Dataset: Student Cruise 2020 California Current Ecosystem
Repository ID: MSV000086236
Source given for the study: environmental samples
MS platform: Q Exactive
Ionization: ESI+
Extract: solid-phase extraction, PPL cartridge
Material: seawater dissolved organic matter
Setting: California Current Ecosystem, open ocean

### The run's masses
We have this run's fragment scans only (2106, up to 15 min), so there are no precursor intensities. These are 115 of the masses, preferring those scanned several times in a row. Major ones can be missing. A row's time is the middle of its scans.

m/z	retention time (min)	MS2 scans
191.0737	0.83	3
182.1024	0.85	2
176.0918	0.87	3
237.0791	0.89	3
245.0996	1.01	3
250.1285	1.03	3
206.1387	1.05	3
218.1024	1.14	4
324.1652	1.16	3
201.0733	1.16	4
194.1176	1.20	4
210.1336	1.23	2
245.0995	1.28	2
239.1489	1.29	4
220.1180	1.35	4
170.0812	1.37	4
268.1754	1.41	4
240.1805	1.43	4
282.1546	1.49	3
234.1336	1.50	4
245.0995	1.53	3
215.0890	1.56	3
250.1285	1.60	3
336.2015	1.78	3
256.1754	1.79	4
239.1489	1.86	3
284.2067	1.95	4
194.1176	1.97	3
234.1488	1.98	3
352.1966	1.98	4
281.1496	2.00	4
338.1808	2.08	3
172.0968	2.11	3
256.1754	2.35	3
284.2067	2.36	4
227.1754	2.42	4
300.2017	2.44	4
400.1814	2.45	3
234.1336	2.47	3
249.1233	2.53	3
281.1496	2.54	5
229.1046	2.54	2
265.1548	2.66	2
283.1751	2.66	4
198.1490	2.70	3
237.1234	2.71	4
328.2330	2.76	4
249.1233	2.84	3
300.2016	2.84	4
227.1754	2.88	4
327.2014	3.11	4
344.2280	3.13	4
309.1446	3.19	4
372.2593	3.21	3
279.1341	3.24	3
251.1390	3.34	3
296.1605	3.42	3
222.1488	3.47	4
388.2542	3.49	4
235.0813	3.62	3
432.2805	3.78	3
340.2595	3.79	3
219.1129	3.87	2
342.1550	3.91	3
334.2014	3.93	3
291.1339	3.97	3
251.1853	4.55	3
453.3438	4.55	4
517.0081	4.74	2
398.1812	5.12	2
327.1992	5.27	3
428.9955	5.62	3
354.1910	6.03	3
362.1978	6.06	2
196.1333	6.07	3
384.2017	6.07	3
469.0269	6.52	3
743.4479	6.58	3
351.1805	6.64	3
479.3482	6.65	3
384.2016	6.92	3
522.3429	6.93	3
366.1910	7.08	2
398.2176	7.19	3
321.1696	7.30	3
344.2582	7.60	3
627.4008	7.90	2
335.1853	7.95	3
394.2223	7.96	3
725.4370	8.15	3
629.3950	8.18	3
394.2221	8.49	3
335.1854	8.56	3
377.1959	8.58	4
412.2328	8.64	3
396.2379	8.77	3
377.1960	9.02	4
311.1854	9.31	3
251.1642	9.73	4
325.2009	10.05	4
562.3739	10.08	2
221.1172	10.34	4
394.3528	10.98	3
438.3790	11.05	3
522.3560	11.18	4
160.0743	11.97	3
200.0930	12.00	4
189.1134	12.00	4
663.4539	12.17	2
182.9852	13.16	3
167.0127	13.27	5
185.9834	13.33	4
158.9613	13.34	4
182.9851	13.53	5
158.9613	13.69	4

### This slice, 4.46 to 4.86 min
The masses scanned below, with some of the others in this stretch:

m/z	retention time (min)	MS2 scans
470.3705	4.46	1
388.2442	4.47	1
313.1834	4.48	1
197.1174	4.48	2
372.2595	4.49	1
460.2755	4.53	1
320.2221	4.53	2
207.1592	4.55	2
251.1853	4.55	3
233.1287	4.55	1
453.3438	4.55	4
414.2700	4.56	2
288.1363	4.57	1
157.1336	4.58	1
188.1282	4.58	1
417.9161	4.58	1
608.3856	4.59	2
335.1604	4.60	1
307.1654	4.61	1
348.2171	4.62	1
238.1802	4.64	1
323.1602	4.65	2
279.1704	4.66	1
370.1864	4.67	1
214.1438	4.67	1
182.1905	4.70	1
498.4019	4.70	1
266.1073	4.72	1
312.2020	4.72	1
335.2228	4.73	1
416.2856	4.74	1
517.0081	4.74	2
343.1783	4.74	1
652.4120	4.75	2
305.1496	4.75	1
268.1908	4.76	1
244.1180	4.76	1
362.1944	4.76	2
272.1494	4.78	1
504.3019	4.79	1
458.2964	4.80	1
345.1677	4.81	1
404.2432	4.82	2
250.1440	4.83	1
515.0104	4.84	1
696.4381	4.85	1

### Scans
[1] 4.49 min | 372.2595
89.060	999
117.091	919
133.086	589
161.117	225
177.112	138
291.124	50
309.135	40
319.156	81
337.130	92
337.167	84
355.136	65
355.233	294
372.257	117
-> Ion C16H38NO8+, likely [M+NH4]+ of C16H34O8; structure open. Class: Organooxygen compounds.
Candidates for C16H34O8 [M+NH4]+, with the chance of each:
CCOCCOCCOCCOCCOCCOCCOCCO, p=44%
something else, p=56%
Annotated peaks:
m/z 89.060 C4H9O2+
m/z 117.091 C6H13O2+
m/z 161.117 C8H17O3+
m/z 177.112 C8H17O4+
m/z 355.233 C16H35O8+
m/z 372.257 C16H38NO8+ precursor

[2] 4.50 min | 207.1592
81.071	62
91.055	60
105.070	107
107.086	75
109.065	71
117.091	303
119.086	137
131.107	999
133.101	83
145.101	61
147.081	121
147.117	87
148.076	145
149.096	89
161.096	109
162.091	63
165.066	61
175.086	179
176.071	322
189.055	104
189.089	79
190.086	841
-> Ion C10H23O4+, likely [M+H]+ of C10H22O4; structure open.

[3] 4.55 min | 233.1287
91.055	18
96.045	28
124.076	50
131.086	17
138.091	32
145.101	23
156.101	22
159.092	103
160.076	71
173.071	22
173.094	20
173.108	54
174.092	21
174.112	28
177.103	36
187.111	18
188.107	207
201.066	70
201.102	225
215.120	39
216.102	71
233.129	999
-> The ion is C13H17N2O2+.
Annotated peaks:
m/z 91.055 C7H7+
m/z 96.045 C5H6NO+
m/z 124.076 C7H10NO+
m/z 131.086 C10H11+
m/z 138.091 C8H12NO+
m/z 145.101 C11H13+
m/z 159.092 C10H11N2+
m/z 160.076 C10H10NO+
m/z 173.071 C10H9N2O+
m/z 173.108 C11H13N2+
m/z 174.092 C11H12NO+
m/z 177.103 C10H13N2O+
m/z 188.107 C12H14NO+
m/z 201.102 C12H13N2O+
m/z 216.102 C13H14NO2+
m/z 233.129 C13H17N2O2+ precursor

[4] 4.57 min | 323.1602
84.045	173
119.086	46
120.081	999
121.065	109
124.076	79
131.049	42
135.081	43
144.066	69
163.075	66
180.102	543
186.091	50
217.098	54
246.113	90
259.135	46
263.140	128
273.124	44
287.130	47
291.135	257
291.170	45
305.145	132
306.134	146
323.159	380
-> Ion C16H23N2O5+, likely [M+H]+ of C16H22N2O5; structure open. Class: Carboxylic acids and derivatives.
Candidates for C16H22N2O5 [M+H]+, with the chance of each:
COC(=O)C(N)CCC(=O)NC(Cc1ccccc1)C(=O)OC (in silico), p=19%
something else, p=81%
Annotated peaks:
m/z 84.045 C4H6NO+
m/z 119.086 C9H11+
m/z 120.081 C8H10N+
m/z 121.065 C8H9O+
m/z 124.076 C7H10NO+
m/z 131.049 C9H7O+
m/z 135.081 C9H11O+
m/z 144.066 C6H10NO3+
m/z 163.075 C10H11O2+
m/z 180.102 C10H14NO2+
m/z 186.091 C12H12NO+
m/z 217.098 C12H13N2O2+
m/z 246.113 C14H16NO3+
m/z 263.140 C14H19N2O3+
m/z 273.124 C15H17N2O3+
m/z 291.135 C15H19N2O4+
m/z 306.134 C16H20NO5+
m/z 323.159 C16H23N2O5+ precursor

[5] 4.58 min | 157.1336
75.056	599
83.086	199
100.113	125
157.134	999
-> [M+H]+ of C8H16N2O; best candidate, uncertain: 1-cyclohexyl-3-methylurea, CNC(=O)NC1CCCCC1.
Candidates for C8H16N2O [M+H]+, with the chance of each:
1-cyclohexyl-3-methylurea, CNC(=O)NC1CCCCC1, p=61%
something else, p=39%
Annotated peaks:
m/z 75.056 C2H7N2O+
m/z 83.086 C6H11+
m/z 100.113 C6H14N+
m/z 157.134 C8H17N2O+ precursor

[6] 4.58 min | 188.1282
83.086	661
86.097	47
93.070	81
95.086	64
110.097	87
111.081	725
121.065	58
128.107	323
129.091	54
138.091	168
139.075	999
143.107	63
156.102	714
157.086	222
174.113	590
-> Ion C9H18NO3+, likely [M+H]+ of C9H17NO3; structure open. Class: Fatty Acyls.
Candidates for C9H17NO3 [M+H]+, with the chance of each:
methyl 8-amino-8-oxooctanoate, COC(=O)CCCCCCC(N)=O, p=35%
9-amino-9-oxononanoic acid, NC(=O)CCCCCCCC(=O)O, p=4%
something else, p=61%
Annotated peaks:
m/z 83.086 C6H11+
m/z 86.097 C5H12N+
m/z 93.070 C7H9+
m/z 95.086 C7H11+
m/z 110.097 C7H12N+
m/z 111.081 C7H11O+
m/z 121.065 C8H9O+
m/z 128.107 C7H14NO+
m/z 129.091 C7H13O2+
m/z 138.091 C8H12NO+
m/z 139.075 C8H11O2+
m/z 143.107 C8H15O2+
m/z 156.102 C8H14NO2+
m/z 157.086 C8H13O3+
m/z 174.113 C8H16NO3+

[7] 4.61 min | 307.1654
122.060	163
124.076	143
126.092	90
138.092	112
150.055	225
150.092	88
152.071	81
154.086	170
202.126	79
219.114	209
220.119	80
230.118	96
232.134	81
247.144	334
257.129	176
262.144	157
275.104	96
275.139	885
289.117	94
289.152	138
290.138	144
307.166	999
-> The ion is C16H23N2O4+.
Annotated peaks:
m/z 122.060 C7H8NO+
m/z 124.076 C7H10NO+
m/z 126.092 C7H12NO+
m/z 138.092 C8H12NO+
m/z 150.055 C8H8NO2+
m/z 150.092 C9H12NO+
m/z 152.071 C8H10NO2+
m/z 154.086 C8H12NO2+
m/z 219.114 C12H15N2O2+
m/z 230.118 C14H16NO2+
m/z 232.134 C14H18NO2+
m/z 247.144 C14H19N2O2+
m/z 257.129 C15H17N2O2+
m/z 262.144 C15H20NO3+
m/z 275.139 C15H19N2O3+
m/z 307.166 C16H23N2O4+ precursor

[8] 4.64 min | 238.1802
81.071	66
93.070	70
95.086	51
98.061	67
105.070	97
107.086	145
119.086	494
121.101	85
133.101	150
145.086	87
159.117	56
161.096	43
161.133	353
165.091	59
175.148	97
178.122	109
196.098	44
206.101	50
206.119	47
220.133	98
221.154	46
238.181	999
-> The ion is C14H24NO2+.
Annotated peaks:
m/z 81.071 C6H9+
m/z 93.070 C7H9+
m/z 95.086 C7H11+
m/z 98.061 C5H8NO+
m/z 105.070 C8H9+
m/z 107.086 C8H11+
m/z 119.086 C9H11+
m/z 121.101 C9H13+
m/z 159.117 C12H15+
m/z 161.096 C11H13O+
m/z 161.133 C12H17+
m/z 165.091 C10H13O2+
m/z 175.148 C13H19+
m/z 178.122 C11H16NO+
m/z 221.154 C14H21O2+
m/z 238.181 C14H24NO2+ precursor

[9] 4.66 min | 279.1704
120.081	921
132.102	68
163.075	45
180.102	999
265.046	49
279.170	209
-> Ion C15H23N2O3+, likely [M+H]+ of C15H22N2O3; structure open. Class: Carboxylic acids and derivatives.
Annotated peaks:
m/z 120.081 C8H10N+
m/z 132.102 C6H14NO2+
m/z 163.075 C10H11O2+
m/z 180.102 C10H14NO2+
m/z 279.170 C15H23N2O3+ precursor

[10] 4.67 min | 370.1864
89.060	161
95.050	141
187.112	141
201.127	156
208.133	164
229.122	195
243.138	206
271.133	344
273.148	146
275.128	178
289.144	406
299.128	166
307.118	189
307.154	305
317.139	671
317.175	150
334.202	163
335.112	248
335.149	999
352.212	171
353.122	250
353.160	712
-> Tentative formulas, best first: C18H28NO7+ 0.79. Assuming C18H28NO7+: fragment formulas: 353.160 C18H25O7+, 335.149 C18H23O6+, 317.139 C18H21O5+, 307.154 C17H23O5+, 307.118 C16H19O6+, 299.128 C18H19O4+, 289.144 C17H21O4+, 275.128 C16H19O4+, 271.133 C17H19O3+, 243.138 C16H19O2+, 229.122 C15H17O2+, 208.133 C12H18NO2+, 187.112 C13H15O+, 95.050 C6H7O+, 89.060 C4H9O2+. Losses from the precursor: NH3 to 353.160, H2O + NH3 to 335.149, C6H10O5 to 208.133.

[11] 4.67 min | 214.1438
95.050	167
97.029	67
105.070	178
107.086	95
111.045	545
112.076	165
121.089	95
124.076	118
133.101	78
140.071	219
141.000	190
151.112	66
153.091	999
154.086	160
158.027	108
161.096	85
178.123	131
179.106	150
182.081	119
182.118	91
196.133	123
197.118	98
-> The ion is C11H20NO3+.
Candidates for C11H16O3 [M+NH4]+, with the chance of each:
Loliolide, CC1(C)CC(O)CC2(C)OC(=O)C=C12, p=12%
something else, p=88%
Annotated peaks:
m/z 95.050 C6H7O+
m/z 97.029 C5H5O2+
m/z 105.070 C8H9+
m/z 107.086 C8H11+
m/z 111.045 C6H7O2+
m/z 112.076 C6H10NO+
m/z 124.076 C7H10NO+
m/z 140.071 C7H10NO2+
m/z 151.112 C10H15O+
m/z 153.091 C9H13O2+
m/z 154.086 C8H12NO2+
m/z 161.096 C11H13O+
m/z 178.123 C11H16NO+
m/z 179.106 C11H15O2+
m/z 182.118 C10H16NO2+
m/z 196.133 C11H18NO2+
m/z 197.118 C11H17O3+

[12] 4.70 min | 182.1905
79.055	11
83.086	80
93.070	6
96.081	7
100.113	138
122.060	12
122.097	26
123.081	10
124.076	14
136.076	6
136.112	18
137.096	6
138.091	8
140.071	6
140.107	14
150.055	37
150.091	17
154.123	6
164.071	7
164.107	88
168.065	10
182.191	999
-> The ion is C12H24N+.
Annotated peaks:
m/z 79.055 C6H7+
m/z 83.086 C6H11+
m/z 93.070 C7H9+
m/z 96.081 C6H10N+
m/z 100.113 C6H14N+
m/z 182.191 C12H24N+ precursor

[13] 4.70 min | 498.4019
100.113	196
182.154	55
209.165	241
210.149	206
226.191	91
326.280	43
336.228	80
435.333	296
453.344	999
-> Low-mass fragments fit 100.113 C6H14N+.

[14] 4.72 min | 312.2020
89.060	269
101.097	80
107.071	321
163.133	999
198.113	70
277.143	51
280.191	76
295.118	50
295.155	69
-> Ion C13H30NO7+, likely [M+NH4]+ of C13H26O7; structure open.
Candidates for C13H26O7 [M+NH4]+, with the chance of each:
CCCCOCCOCCOC1OCC(O)C(O)C1O (in silico), p=11%
something else, p=89%
Annotated peaks:
m/z 89.060 C4H9O2+
m/z 101.097 C6H13O+
m/z 107.071 C4H11O3+
m/z 163.133 C8H19O3+
m/z 198.113 C10H16NO3+

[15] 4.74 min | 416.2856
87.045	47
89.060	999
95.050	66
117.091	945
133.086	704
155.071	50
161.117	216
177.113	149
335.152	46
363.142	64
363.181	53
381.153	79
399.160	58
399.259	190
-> Ion C18H42NO9+, likely [M+NH4]+ of C18H38O9; structure open. Class: Organooxygen compounds.
Annotated peaks:
m/z 87.045 C4H7O2+
m/z 89.060 C4H9O2+
m/z 95.050 C6H7O+
m/z 117.091 C6H13O2+
m/z 155.071 C8H11O3+
m/z 161.117 C8H17O3+
m/z 177.113 C8H17O4+
m/z 399.259 C18H39O9+

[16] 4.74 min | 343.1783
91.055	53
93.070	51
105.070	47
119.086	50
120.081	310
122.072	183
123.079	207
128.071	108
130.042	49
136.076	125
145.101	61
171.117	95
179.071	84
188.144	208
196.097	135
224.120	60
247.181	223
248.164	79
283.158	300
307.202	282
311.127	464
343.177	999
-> Losses from the precursor: HCl to 307.202, C2H4O2 to 283.158. Low-mass fragments fit 171.117 C13H15+, 145.101 C11H13+, 136.076 C8H10NO+, 128.071 C6H10NO2+, 122.072 C6H8N3+, 120.081 C8H10N+, 119.086 C9H11+, 105.070 C8H9+, 93.070 C7H9+, 91.055 C7H7+. Possible markers: 136.076 (tyrosine immonium), 120.081 (phenylalanine immonium).

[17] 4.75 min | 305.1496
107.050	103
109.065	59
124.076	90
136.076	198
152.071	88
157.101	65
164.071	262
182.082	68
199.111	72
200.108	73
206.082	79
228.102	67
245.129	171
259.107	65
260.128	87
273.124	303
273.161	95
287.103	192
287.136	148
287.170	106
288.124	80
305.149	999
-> The ion is C16H21N2O4+. Another ion of the same compound would help confirm this.
Annotated peaks:
m/z 107.050 C7H7O+
m/z 109.065 C7H9O+
m/z 124.076 C7H10NO+
m/z 136.076 C8H10NO+
m/z 152.071 C8H10NO2+
m/z 157.101 C12H13+
m/z 164.071 C9H10NO2+
m/z 182.082 C9H12NO3+
m/z 200.108 C13H14NO+
m/z 206.082 C11H12NO3+
m/z 228.102 C14H14NO2+
m/z 245.129 C14H17N2O2+
m/z 260.128 C15H18NO3+
m/z 273.124 C15H17N2O3+
m/z 288.124 C16H18NO4+
m/z 305.149 C16H21N2O4+ precursor

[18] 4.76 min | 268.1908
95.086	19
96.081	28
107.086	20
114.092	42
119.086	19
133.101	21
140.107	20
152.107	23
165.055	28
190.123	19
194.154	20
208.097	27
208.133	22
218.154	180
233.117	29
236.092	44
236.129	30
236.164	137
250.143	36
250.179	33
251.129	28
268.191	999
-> The ion is C15H26NO3+.
Annotated peaks:
m/z 95.086 C7H11+
m/z 96.081 C6H10N+
m/z 107.086 C8H11+
m/z 114.092 C6H12NO+
m/z 119.086 C9H11+
m/z 140.107 C8H14NO+
m/z 152.107 C9H14NO+
m/z 190.123 C12H16NO+
m/z 194.154 C12H20NO+
m/z 208.133 C12H18NO2+
m/z 218.154 C14H20NO+
m/z 236.164 C14H22NO2+
m/z 268.191 C15H26NO3+ precursor

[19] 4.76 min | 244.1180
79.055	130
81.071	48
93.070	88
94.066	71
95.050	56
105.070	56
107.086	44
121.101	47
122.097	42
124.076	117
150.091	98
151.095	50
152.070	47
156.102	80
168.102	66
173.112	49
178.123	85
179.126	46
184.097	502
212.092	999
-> Ion C11H18NO5+, likely [M+H]+ of C11H17NO5; structure open.
Annotated peaks:
m/z 79.055 C6H7+
m/z 81.071 C6H9+
m/z 93.070 C7H9+
m/z 94.066 C6H8N+
m/z 95.050 C6H7O+
m/z 105.070 C8H9+
m/z 107.086 C8H11+
m/z 121.101 C9H13+
m/z 122.097 C8H12N+
m/z 124.076 C7H10NO+
m/z 150.091 C9H12NO+
m/z 152.070 C8H10NO2+
m/z 156.102 C8H14NO2+
m/z 168.102 C9H14NO2+
m/z 184.097 C9H14NO3+
m/z 212.092 C10H14NO4+

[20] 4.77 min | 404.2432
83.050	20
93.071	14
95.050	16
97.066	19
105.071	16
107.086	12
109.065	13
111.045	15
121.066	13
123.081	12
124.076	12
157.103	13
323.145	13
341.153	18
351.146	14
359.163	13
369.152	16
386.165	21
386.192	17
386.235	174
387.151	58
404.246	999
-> The ion is C23H34NO5+.

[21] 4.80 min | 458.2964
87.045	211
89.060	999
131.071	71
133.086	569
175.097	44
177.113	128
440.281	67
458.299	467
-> Ion C20H44NO10+, likely [M+NH4]+ of C20H40O10; structure open. Class: Organooxygen compounds.
Candidates, with the chance of each:
1,4,7,10,13,16,19,22,25,28-decaoxacyclotriacontane, C1COCCOCCOCCOCCOCCOCCOCCOCCOCCO1 as [M+NH4]+, p=15%
NCCOCCOCCOCCOCCOCCOCCOCCOCCOCCO as [M+H]+, p=11%
C=COCCOCCOCCOCCOCCOCCOCCOCCOCCO as [M+NH4]+ (in silico), p=8%
something else, p=66%
Annotated peaks:
m/z 87.045 C4H7O2+
m/z 89.060 C4H9O2+
m/z 131.071 C6H11O3+
m/z 175.097 C8H15O4+
m/z 177.113 C8H17O4+
m/z 458.299 C20H44NO10+ precursor

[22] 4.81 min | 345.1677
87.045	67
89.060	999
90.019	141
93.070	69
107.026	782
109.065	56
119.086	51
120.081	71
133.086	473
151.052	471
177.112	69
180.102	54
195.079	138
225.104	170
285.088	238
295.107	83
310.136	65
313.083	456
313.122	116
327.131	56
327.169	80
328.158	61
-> Ion C14H30ClO7+, likely [M+H]+ of C14H29ClO7; structure open.
Candidates for C14H29ClO7 [M+H]+, with the chance of each:
OCCOCCOCCOCCOCCOCCOCCCl, p=56%
something else, p=44%
Annotated peaks:
m/z 87.045 C4H7O2+
m/z 89.060 C4H9O2+
m/z 93.070 C7H9+
m/z 107.026 C4H8ClO+
m/z 109.065 C7H9O+
m/z 119.086 C9H11+
m/z 151.052 C6H12ClO2+
m/z 177.112 C8H17O4+
m/z 195.079 C8H16ClO3+

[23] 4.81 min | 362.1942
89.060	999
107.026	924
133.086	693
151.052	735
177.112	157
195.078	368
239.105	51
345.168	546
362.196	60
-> Comes out with scan 22, and the two masses fit one molecule, C14H29ClO7, as [M+H]+ there and [M+NH4]+ here. [M+NH4]+ of C14H29ClO7; best candidate, uncertain: OCCOCCOCCOCCOCCOCCOCCCl. Class: Organooxygen compounds.
Candidates for C14H29ClO7 [M+NH4]+, with the chance of each:
OCCOCCOCCOCCOCCOCCOCCCl, p=63%
something else, p=37%
Annotated peaks:
m/z 89.060 C4H9O2+
m/z 107.026 C4H8ClO+
m/z 151.052 C6H12ClO2+
m/z 177.112 C8H17O4+
m/z 195.078 C8H16ClO3+
m/z 345.168 C14H30ClO7+
m/z 362.196 C14H33ClNO7+ precursor

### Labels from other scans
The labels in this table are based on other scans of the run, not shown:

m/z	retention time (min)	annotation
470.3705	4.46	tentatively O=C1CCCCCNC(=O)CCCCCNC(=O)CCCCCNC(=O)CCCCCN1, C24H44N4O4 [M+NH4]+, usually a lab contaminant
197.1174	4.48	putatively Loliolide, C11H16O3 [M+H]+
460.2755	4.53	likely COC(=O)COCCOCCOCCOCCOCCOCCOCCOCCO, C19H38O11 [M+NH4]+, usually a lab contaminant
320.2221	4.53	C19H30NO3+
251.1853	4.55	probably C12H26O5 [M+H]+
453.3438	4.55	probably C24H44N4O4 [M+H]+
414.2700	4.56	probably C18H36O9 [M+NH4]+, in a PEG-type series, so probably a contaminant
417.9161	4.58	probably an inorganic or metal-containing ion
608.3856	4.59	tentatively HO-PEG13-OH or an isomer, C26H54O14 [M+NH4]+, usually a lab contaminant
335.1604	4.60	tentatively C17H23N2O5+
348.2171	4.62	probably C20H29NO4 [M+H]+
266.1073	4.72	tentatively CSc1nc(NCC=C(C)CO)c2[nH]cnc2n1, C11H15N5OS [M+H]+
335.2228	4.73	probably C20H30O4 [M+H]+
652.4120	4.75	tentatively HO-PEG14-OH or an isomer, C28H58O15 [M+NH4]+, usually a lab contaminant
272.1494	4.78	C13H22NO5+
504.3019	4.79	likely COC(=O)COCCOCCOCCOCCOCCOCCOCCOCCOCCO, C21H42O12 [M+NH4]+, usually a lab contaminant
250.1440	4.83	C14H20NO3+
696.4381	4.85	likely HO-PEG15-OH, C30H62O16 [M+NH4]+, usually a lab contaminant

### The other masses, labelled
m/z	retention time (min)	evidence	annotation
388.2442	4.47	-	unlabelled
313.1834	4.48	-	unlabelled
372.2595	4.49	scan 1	probably C16H34O8 [M+NH4]+, in a PEG-type series, so probably a contaminant
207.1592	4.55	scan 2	probably C10H22O4 [M+H]+
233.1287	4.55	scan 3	C13H17N2O2+
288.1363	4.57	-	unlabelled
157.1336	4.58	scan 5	tentatively 1-cyclohexyl-3-methylurea, C8H16N2O [M+H]+, usually a lab contaminant
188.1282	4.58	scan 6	probably C9H17NO3 [M+H]+
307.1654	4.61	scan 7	C16H23N2O4+
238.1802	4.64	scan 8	C14H24NO2+
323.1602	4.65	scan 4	probably C16H22N2O5 [M+H]+
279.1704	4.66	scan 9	probably C15H22N2O3 [M+H]+
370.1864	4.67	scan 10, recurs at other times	unlabelled (perhaps background, or a peak's tail)
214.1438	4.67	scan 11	C11H20NO3+
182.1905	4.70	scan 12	C12H24N+
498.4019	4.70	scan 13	unlabelled
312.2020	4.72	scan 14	probably C13H26O7 [M+NH4]+
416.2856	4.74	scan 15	probably C18H38O9 [M+NH4]+, in a PEG-type series, so probably a contaminant
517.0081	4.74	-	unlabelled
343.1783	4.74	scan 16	unlabelled
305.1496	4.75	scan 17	probably C16H21N2O4+
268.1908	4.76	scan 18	C15H26NO3+
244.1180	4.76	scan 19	probably C11H17NO5 [M+H]+
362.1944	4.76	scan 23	tentatively OCCOCCOCCOCCOCCOCCOCCCl, C14H29ClO7 [M+NH4]+, usually a lab contaminant
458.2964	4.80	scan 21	probably C20H40O10 [M+NH4]+, in a PEG-type series, so probably a contaminant
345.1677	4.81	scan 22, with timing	probably [M+H]+ of the molecule that gives 362.1944 (tentatively OCCOCCOCCOCCOCCOCCOCCCl), usually a lab contaminant
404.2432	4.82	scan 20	probably C23H34NO5+
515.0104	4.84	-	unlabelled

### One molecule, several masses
- At 4.76 min, 2 masses probably come from one molecule, tentatively OCCOCCOCCOCCOCCOCCOCCCl (C14H29ClO7), usually a lab contaminant: 362.1944 [M+NH4]+ and 345.1677 [M+H]+.